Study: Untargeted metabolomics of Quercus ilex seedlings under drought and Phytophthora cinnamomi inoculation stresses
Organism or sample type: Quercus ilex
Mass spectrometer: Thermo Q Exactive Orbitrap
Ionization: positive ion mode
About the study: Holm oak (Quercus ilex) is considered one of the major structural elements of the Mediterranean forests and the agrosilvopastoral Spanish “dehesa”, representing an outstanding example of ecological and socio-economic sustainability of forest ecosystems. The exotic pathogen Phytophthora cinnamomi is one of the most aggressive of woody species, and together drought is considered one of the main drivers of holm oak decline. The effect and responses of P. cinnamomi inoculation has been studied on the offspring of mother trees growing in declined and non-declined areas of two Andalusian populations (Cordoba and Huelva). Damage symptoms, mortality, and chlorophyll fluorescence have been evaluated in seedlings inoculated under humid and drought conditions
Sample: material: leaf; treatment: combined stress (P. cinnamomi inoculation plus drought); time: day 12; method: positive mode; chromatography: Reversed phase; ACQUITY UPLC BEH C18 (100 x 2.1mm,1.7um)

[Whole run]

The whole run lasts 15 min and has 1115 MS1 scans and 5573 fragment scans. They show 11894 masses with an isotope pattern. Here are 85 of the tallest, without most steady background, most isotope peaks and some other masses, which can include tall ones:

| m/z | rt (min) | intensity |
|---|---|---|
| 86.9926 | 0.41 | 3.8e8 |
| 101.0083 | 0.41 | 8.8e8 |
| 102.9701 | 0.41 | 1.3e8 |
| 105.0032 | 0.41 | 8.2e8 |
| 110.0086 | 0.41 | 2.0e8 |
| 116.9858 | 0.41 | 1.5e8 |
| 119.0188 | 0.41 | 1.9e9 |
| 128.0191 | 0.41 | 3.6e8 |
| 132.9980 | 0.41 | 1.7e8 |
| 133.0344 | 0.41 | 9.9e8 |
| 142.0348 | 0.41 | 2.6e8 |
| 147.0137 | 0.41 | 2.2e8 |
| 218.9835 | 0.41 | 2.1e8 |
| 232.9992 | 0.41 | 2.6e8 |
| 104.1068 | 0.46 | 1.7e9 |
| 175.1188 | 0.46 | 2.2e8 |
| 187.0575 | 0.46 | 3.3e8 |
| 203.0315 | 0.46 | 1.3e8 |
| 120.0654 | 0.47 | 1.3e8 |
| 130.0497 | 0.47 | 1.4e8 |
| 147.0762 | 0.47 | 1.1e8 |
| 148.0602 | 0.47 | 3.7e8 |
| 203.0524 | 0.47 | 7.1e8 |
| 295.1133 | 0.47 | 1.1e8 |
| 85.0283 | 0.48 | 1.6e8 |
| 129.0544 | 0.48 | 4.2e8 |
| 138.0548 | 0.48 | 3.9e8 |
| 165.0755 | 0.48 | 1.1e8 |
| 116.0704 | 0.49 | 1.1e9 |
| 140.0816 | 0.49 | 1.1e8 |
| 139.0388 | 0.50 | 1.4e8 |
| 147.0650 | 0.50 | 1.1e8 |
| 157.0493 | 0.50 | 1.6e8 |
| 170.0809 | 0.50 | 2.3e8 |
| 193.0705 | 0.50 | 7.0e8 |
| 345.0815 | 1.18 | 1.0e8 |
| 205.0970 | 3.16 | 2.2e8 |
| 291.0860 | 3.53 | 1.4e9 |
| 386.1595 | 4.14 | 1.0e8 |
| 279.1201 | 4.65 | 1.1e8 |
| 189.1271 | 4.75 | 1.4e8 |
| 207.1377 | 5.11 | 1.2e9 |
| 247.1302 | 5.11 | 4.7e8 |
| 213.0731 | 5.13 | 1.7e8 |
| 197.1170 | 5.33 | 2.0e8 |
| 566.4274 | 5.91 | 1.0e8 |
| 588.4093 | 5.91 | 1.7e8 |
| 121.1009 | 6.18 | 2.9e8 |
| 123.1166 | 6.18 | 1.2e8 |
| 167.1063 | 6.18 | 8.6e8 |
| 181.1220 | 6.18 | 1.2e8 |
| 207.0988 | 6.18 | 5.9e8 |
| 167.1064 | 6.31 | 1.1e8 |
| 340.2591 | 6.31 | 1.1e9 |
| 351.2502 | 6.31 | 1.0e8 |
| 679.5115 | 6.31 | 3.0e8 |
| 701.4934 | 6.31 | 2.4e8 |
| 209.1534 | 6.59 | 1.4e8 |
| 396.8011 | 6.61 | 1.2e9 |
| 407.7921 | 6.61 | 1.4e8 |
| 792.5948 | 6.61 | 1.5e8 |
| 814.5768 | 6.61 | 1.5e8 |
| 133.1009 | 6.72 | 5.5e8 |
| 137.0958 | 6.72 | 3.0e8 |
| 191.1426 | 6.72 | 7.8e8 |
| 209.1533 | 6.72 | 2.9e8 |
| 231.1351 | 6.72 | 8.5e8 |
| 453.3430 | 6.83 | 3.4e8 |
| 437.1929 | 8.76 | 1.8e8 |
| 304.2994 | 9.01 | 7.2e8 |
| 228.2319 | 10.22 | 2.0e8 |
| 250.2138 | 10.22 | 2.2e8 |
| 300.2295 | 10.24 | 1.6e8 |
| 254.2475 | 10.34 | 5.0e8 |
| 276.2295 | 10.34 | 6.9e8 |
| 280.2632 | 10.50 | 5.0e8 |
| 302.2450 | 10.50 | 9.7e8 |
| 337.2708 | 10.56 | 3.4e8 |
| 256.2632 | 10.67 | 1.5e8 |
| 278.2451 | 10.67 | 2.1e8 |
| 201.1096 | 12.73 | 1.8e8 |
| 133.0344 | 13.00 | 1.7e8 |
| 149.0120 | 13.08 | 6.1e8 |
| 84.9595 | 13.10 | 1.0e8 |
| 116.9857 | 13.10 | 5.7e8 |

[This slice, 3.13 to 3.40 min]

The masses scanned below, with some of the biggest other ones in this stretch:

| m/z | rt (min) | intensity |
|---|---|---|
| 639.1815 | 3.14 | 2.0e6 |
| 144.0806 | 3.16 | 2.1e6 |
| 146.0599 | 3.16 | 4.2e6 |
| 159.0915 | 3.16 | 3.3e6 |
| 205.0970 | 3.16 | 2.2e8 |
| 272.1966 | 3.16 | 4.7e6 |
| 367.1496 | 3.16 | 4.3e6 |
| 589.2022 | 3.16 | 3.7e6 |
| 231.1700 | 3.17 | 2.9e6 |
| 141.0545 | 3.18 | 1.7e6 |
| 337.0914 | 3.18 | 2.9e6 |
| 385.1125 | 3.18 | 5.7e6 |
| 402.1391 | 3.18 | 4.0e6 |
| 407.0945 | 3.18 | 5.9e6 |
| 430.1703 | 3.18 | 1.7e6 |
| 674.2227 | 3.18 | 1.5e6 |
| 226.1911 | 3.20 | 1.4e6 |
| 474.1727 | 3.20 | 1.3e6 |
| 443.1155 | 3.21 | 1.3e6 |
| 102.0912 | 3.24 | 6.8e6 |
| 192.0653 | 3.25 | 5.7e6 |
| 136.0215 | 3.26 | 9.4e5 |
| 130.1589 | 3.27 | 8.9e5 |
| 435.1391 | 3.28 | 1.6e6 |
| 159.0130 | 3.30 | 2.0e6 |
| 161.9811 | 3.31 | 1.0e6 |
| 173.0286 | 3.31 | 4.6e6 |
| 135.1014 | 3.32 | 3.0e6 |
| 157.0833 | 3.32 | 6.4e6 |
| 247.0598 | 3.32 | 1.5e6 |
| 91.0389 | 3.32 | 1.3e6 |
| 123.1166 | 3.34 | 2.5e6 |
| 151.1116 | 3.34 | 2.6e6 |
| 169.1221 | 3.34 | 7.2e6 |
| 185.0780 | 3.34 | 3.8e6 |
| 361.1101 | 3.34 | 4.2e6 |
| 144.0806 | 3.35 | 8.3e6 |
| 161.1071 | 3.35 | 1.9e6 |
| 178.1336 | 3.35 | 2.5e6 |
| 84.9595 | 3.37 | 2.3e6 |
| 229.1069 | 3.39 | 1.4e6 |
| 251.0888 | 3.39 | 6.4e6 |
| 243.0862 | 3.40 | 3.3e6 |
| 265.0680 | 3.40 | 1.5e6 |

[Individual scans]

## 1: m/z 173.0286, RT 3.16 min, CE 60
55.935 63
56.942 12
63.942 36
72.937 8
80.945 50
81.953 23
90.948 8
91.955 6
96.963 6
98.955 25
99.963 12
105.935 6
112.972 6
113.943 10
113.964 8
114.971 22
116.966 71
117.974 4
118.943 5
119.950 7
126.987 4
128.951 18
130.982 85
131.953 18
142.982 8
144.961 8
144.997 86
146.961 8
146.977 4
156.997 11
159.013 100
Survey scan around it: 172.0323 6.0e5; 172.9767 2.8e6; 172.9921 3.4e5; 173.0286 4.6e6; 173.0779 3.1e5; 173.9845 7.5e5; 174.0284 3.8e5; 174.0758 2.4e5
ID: Reads as inorganic or metal-containing ion. Estimated probability 0.80.

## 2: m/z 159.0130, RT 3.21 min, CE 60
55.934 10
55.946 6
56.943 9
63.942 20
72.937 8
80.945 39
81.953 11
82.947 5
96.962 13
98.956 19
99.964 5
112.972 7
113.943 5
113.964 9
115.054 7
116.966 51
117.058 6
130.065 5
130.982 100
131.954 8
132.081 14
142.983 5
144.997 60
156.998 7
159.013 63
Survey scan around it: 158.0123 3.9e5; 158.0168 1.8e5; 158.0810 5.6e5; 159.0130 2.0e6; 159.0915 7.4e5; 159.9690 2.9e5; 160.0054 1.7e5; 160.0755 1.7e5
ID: Reads as inorganic or metal-containing ion. Estimated probability 0.80.

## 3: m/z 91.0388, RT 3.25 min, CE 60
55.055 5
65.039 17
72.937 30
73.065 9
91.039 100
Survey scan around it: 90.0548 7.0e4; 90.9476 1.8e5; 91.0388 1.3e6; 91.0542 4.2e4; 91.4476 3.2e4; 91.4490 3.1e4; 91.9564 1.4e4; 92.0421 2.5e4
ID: The ion is C3H7O3+. This scan alone may not settle the call.

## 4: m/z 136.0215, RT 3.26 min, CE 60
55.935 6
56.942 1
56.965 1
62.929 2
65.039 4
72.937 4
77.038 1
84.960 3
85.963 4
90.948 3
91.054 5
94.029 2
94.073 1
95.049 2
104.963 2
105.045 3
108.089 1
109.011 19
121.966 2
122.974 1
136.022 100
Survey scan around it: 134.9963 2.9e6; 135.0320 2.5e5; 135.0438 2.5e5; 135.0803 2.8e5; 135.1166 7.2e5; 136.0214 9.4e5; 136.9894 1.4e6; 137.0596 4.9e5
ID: The ion is C7H6NS+.

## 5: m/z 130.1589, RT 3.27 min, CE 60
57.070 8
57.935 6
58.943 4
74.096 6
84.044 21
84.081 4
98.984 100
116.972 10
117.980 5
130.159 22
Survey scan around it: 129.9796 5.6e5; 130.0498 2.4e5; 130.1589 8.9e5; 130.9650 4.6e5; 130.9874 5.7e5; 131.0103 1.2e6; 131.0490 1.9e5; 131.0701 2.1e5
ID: The ion is C8H20N+. Some main peaks are unassigned, so the spectrum may be mixed. The spectrum may be mixed.

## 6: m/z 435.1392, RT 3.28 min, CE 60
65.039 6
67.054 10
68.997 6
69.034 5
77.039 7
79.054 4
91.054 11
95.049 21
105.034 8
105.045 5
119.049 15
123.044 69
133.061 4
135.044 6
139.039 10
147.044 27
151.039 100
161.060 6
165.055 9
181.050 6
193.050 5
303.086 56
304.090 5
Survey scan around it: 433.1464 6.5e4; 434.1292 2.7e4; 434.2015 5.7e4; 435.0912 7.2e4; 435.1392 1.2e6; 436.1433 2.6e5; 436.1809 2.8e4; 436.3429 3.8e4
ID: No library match. Candidate ion formulas, none certain: C20H23N2O9+ 0.85. The first would be C20H22N2O9 as [M+H]+. Assuming C20H23N2O9+: fragments: 303.086 C16H15O6+, 193.050 C10H9O4+, 181.050 C9H9O4+, 165.055 C9H9O3+, 161.060 C10H9O2+, 151.039 C8H7O3+, 147.044 C9H7O2+, 139.039 C7H7O3+, 135.044 C8H7O2+, 133.061 C4H9N2O3+, 123.044 C7H7O2+, 119.049 C8H7O+, 105.045 C6H5N2+, 105.034 C7H5O+, 95.049 C6H7O+, 91.054 C7H7+, 79.054 C6H7+, 77.039 C6H5+, 69.034 C4H5O+, 68.997 C3HO2+, 67.054 C5H7+, 65.039 C5H5+.

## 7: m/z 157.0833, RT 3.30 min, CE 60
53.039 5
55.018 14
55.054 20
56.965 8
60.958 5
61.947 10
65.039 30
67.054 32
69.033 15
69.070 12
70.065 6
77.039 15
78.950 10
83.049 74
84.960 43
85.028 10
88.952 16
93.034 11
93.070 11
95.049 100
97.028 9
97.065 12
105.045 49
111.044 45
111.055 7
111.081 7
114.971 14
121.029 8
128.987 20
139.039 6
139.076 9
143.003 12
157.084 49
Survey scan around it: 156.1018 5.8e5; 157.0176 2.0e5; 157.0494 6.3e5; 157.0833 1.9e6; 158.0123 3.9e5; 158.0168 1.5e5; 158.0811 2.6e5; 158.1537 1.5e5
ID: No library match. No formula scored well. Fragments with one fitting formula: 111.055 C5H7N2O+, 111.044 C6H7O2+, 97.028 C5H5O2+, 85.028 C4H5O2+, 83.049 C5H7O+.

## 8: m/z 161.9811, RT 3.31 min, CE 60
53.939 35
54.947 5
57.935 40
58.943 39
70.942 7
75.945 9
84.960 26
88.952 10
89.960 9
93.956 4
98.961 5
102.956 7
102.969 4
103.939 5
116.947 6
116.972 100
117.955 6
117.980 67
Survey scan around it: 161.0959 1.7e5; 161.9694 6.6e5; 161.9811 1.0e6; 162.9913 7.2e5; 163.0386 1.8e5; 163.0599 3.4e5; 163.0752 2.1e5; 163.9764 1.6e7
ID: Reads as inorganic or metal-containing ion. Estimated probability 0.80.

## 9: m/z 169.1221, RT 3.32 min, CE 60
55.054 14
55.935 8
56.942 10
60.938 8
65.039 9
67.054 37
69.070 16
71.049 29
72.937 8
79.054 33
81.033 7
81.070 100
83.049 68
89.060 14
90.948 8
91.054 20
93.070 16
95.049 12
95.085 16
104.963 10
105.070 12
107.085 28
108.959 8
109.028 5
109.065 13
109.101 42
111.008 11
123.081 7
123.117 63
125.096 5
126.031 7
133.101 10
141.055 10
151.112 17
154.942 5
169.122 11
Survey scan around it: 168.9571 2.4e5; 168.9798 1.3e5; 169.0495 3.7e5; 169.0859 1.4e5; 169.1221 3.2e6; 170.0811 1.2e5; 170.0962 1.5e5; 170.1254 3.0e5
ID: The ion is C10H17O2+. Estimated probability 1.00.
Peak assignments: 55.054 = C4H7+ | 65.039 = C5H5+ | 67.054 = C5H7+ | 69.070 = C5H9+ | 71.049 = C4H7O+ (C6H10O lost) | 79.054 = C6H7+ (C4H10O2 lost) | 81.033 = C5H5O+ (C5H12O lost) | 81.070 = C6H9+ (C4H8O2 lost) | 83.049 = C5H7O+ (C5H10O lost) | 91.054 = C7H7+ | 93.070 = C7H9+ (C3H8O2 lost) | 95.049 = C6H7O+ (C4H10O lost) | 95.085 = C7H11+ (C3H6O2 lost) | 105.070 = C8H9+ | 107.085 = C8H11+ (C2H6O2 lost) | 109.065 = C7H9O+ (C3H8O lost) | 109.101 = C8H13+ (C2H4O2 lost) | 123.081 = C8H11O+ (C2H6O lost) | 123.117 = C9H15+ (CH2O2 lost) | 125.096 = C8H13O+ (C2H4O lost) | 133.101 = C10H13+ (2 H2O lost) | 151.112 = C10H15O+ (H2O lost) | 169.122 = C10H17O2+ precursor

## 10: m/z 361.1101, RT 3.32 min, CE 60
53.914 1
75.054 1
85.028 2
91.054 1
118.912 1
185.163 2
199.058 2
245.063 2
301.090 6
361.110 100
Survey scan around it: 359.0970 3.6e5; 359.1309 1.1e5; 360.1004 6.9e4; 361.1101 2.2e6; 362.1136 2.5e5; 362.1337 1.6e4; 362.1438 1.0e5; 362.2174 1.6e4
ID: Ion formula probably C13H22NaO10+. Estimated probability 0.83.
Possible structures for C13H22O10 [M+Na]+ (probability): CC(=O)OCC(COC1OC(CO)C(O)C(O)C1O)OC(C)=O 11% | not listed 89%
Peak assignments: 85.028 = C4H5O2+ | 91.054 = C7H7+ | 199.058 = C7H12NaO5+ | 245.063 = C8H14NaO7+ | 301.090 = C11H18NaO8+ (C2H4O2 lost) | 361.110 = C13H22NaO10+ precursor

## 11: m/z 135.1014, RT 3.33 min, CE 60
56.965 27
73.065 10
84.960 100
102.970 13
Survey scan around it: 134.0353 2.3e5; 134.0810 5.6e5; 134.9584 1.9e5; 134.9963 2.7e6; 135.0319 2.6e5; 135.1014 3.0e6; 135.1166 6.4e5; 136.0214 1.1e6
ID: Ion formula probably C6H15O3+. Some main peaks are unassigned, so the spectrum may be mixed. The spectrum may be mixed.

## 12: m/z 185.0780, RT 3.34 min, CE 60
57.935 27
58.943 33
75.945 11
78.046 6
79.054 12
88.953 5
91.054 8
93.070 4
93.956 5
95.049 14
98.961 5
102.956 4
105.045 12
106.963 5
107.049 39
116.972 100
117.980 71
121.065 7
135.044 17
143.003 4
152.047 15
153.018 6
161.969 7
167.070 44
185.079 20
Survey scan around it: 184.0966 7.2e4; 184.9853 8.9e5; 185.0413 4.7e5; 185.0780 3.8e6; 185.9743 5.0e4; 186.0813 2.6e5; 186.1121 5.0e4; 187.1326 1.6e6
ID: Ion formula probably C7H14NaO4+. The call may need more than this one scan. Some main peaks are unassigned, so the spectrum may be mixed.

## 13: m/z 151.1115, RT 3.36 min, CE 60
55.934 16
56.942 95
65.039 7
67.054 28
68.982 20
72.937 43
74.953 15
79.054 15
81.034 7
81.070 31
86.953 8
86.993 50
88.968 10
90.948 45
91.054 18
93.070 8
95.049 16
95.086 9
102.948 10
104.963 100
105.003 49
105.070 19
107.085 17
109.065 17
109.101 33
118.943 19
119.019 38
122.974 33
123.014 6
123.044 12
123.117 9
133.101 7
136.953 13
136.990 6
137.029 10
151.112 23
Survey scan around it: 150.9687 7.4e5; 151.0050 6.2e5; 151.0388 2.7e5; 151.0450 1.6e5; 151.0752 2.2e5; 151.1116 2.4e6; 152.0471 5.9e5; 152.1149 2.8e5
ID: The ion is C10H15O+. Some main peaks are unassigned, so the spectrum may be mixed.

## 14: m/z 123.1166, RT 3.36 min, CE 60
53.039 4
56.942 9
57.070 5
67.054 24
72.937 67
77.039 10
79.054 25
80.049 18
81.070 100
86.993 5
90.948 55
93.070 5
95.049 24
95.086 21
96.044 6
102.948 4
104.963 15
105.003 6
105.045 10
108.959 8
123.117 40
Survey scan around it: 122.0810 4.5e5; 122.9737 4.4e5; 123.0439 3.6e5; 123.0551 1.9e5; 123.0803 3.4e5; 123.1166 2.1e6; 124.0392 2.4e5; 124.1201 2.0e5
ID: Ion formula probably C9H15+.

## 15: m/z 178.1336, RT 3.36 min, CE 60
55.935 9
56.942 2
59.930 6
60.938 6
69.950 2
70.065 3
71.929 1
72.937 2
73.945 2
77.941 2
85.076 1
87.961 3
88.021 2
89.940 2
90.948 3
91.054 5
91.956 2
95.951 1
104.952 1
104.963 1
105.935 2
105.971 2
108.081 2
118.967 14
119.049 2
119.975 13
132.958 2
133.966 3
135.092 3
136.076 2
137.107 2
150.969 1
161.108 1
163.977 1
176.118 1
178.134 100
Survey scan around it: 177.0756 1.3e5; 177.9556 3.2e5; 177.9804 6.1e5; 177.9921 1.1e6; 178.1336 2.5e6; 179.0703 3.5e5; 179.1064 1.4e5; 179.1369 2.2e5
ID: The ion is C10H16N3+. This ion alone may not settle the call.

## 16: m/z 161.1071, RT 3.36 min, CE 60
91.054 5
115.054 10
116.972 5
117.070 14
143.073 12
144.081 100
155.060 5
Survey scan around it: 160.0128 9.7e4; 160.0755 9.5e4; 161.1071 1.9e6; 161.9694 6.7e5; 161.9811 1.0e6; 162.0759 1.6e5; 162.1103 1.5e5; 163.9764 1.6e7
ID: Likely Tryptamine, NCCc1c[nH]c2ccccc12 (C10H12N2, [M+H]+). Estimated probability 0.81.
Possible structures for C10H12N2 [M+H]+ (probability): Tryptamine, NCCc1c[nH]c2ccccc12 81% | not listed 19%
Peak assignments: 91.054 = C7H7+ (C3H6N2 lost) | 115.054 = C9H7+ (CH6N2 lost) | 117.070 = C9H9+ (CH4N2 lost) | 143.073 = C10H9N+• | 144.081 = C10H10N+ (NH3 lost)

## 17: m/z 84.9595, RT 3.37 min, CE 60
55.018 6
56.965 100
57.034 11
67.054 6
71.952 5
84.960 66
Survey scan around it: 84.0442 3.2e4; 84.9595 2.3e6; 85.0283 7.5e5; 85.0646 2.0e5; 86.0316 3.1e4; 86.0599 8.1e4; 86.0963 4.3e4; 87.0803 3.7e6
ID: Reads as inorganic or metal-containing ion. Estimated probability 0.80.

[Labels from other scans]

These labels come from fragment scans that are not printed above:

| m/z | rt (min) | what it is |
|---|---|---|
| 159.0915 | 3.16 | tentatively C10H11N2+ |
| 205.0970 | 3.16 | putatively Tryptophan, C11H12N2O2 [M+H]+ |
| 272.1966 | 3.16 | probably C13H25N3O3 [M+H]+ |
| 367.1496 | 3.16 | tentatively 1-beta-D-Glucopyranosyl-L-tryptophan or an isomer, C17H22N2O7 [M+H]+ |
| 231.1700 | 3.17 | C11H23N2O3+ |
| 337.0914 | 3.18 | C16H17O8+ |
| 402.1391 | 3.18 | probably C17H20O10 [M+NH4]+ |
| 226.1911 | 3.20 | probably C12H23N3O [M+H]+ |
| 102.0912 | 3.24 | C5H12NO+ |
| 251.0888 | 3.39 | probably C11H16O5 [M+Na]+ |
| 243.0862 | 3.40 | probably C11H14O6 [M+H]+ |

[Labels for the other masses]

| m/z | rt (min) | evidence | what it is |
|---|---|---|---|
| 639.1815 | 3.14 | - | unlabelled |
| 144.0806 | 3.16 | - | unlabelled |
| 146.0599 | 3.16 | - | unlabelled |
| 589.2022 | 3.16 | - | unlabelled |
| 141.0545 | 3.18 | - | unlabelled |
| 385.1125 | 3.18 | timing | probably [M+H]+ of the molecule that gives 402.1391 (C17H20O10) |
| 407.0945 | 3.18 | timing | probably [M+Na]+ of the molecule that gives 402.1391 (C17H20O10) |
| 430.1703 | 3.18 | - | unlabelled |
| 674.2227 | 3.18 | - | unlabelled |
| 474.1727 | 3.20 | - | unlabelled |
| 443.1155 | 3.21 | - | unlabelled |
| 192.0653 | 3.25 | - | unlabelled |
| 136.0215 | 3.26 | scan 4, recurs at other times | probably C7H6NS+ (perhaps background, or a peak's tail) |
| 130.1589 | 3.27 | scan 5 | probably C8H20N+ (the spectrum may be mixed) |
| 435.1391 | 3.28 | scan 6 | unlabelled |
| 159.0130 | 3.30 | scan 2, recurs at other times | probably an inorganic or metal-containing ion (perhaps background, or a peak's tail) |
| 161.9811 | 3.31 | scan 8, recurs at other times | probably an inorganic or metal-containing ion (perhaps background, or a peak's tail) |
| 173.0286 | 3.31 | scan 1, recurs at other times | probably an inorganic or metal-containing ion (perhaps background, or a peak's tail) |
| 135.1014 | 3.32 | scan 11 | tentatively C6H15O3+ (the spectrum may be mixed) |
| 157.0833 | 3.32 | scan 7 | unlabelled |
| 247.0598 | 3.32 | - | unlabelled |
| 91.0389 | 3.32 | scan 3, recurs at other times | probably C3H7O3+ (perhaps background, or a peak's tail) |
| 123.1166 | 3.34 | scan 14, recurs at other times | tentatively C9H15+ (perhaps background, or a peak's tail) |
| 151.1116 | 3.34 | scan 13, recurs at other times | probably C10H15O+ (the spectrum may be mixed) (perhaps background, or a peak's tail) |
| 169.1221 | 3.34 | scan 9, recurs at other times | C10H17O2+ (perhaps background, or a peak's tail) |
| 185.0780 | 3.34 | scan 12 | tentatively C7H14NaO4+ (the spectrum may be mixed) |
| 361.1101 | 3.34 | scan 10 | tentatively C13H22NaO10+ |
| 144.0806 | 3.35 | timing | probably [M+H-NH3]+ of the molecule that gives 161.1071 (likely Tryptamine) |
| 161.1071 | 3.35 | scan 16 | likely Tryptamine, C10H12N2 [M+H]+ |
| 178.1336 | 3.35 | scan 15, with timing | probably [M+NH4]+ of the molecule that gives 161.1071 (likely Tryptamine) |
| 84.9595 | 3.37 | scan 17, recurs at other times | probably an inorganic or metal-containing ion (perhaps background, or a peak's tail) |
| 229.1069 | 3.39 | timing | probably [M+H]+ of the molecule that gives 251.0888 (C11H16O5) |
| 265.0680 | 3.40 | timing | probably [M+Na]+ of the molecule that gives 243.0862 (C11H14O6) |

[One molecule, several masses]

- At 3.18 min, 3 masses probably come from one molecule, C17H20O10: 402.1391 [M+NH4]+, 385.1125 [M+H]+ and 407.0945 [M+Na]+.
- At 3.35 min, 3 masses probably come from one molecule, likely Tryptamine (C10H12N2): 161.1071 [M+H]+, 178.1336 [M+NH4]+ and 144.0806 [M+H-NH3]+.
- At 3.39 min, 2 masses probably come from one molecule, C11H16O5: 251.0888 [M+Na]+ and 229.1069 [M+H]+.
- At 3.40 min, 2 masses probably come from one molecule, C11H14O6: 243.0862 [M+H]+ and 265.0680 [M+Na]+.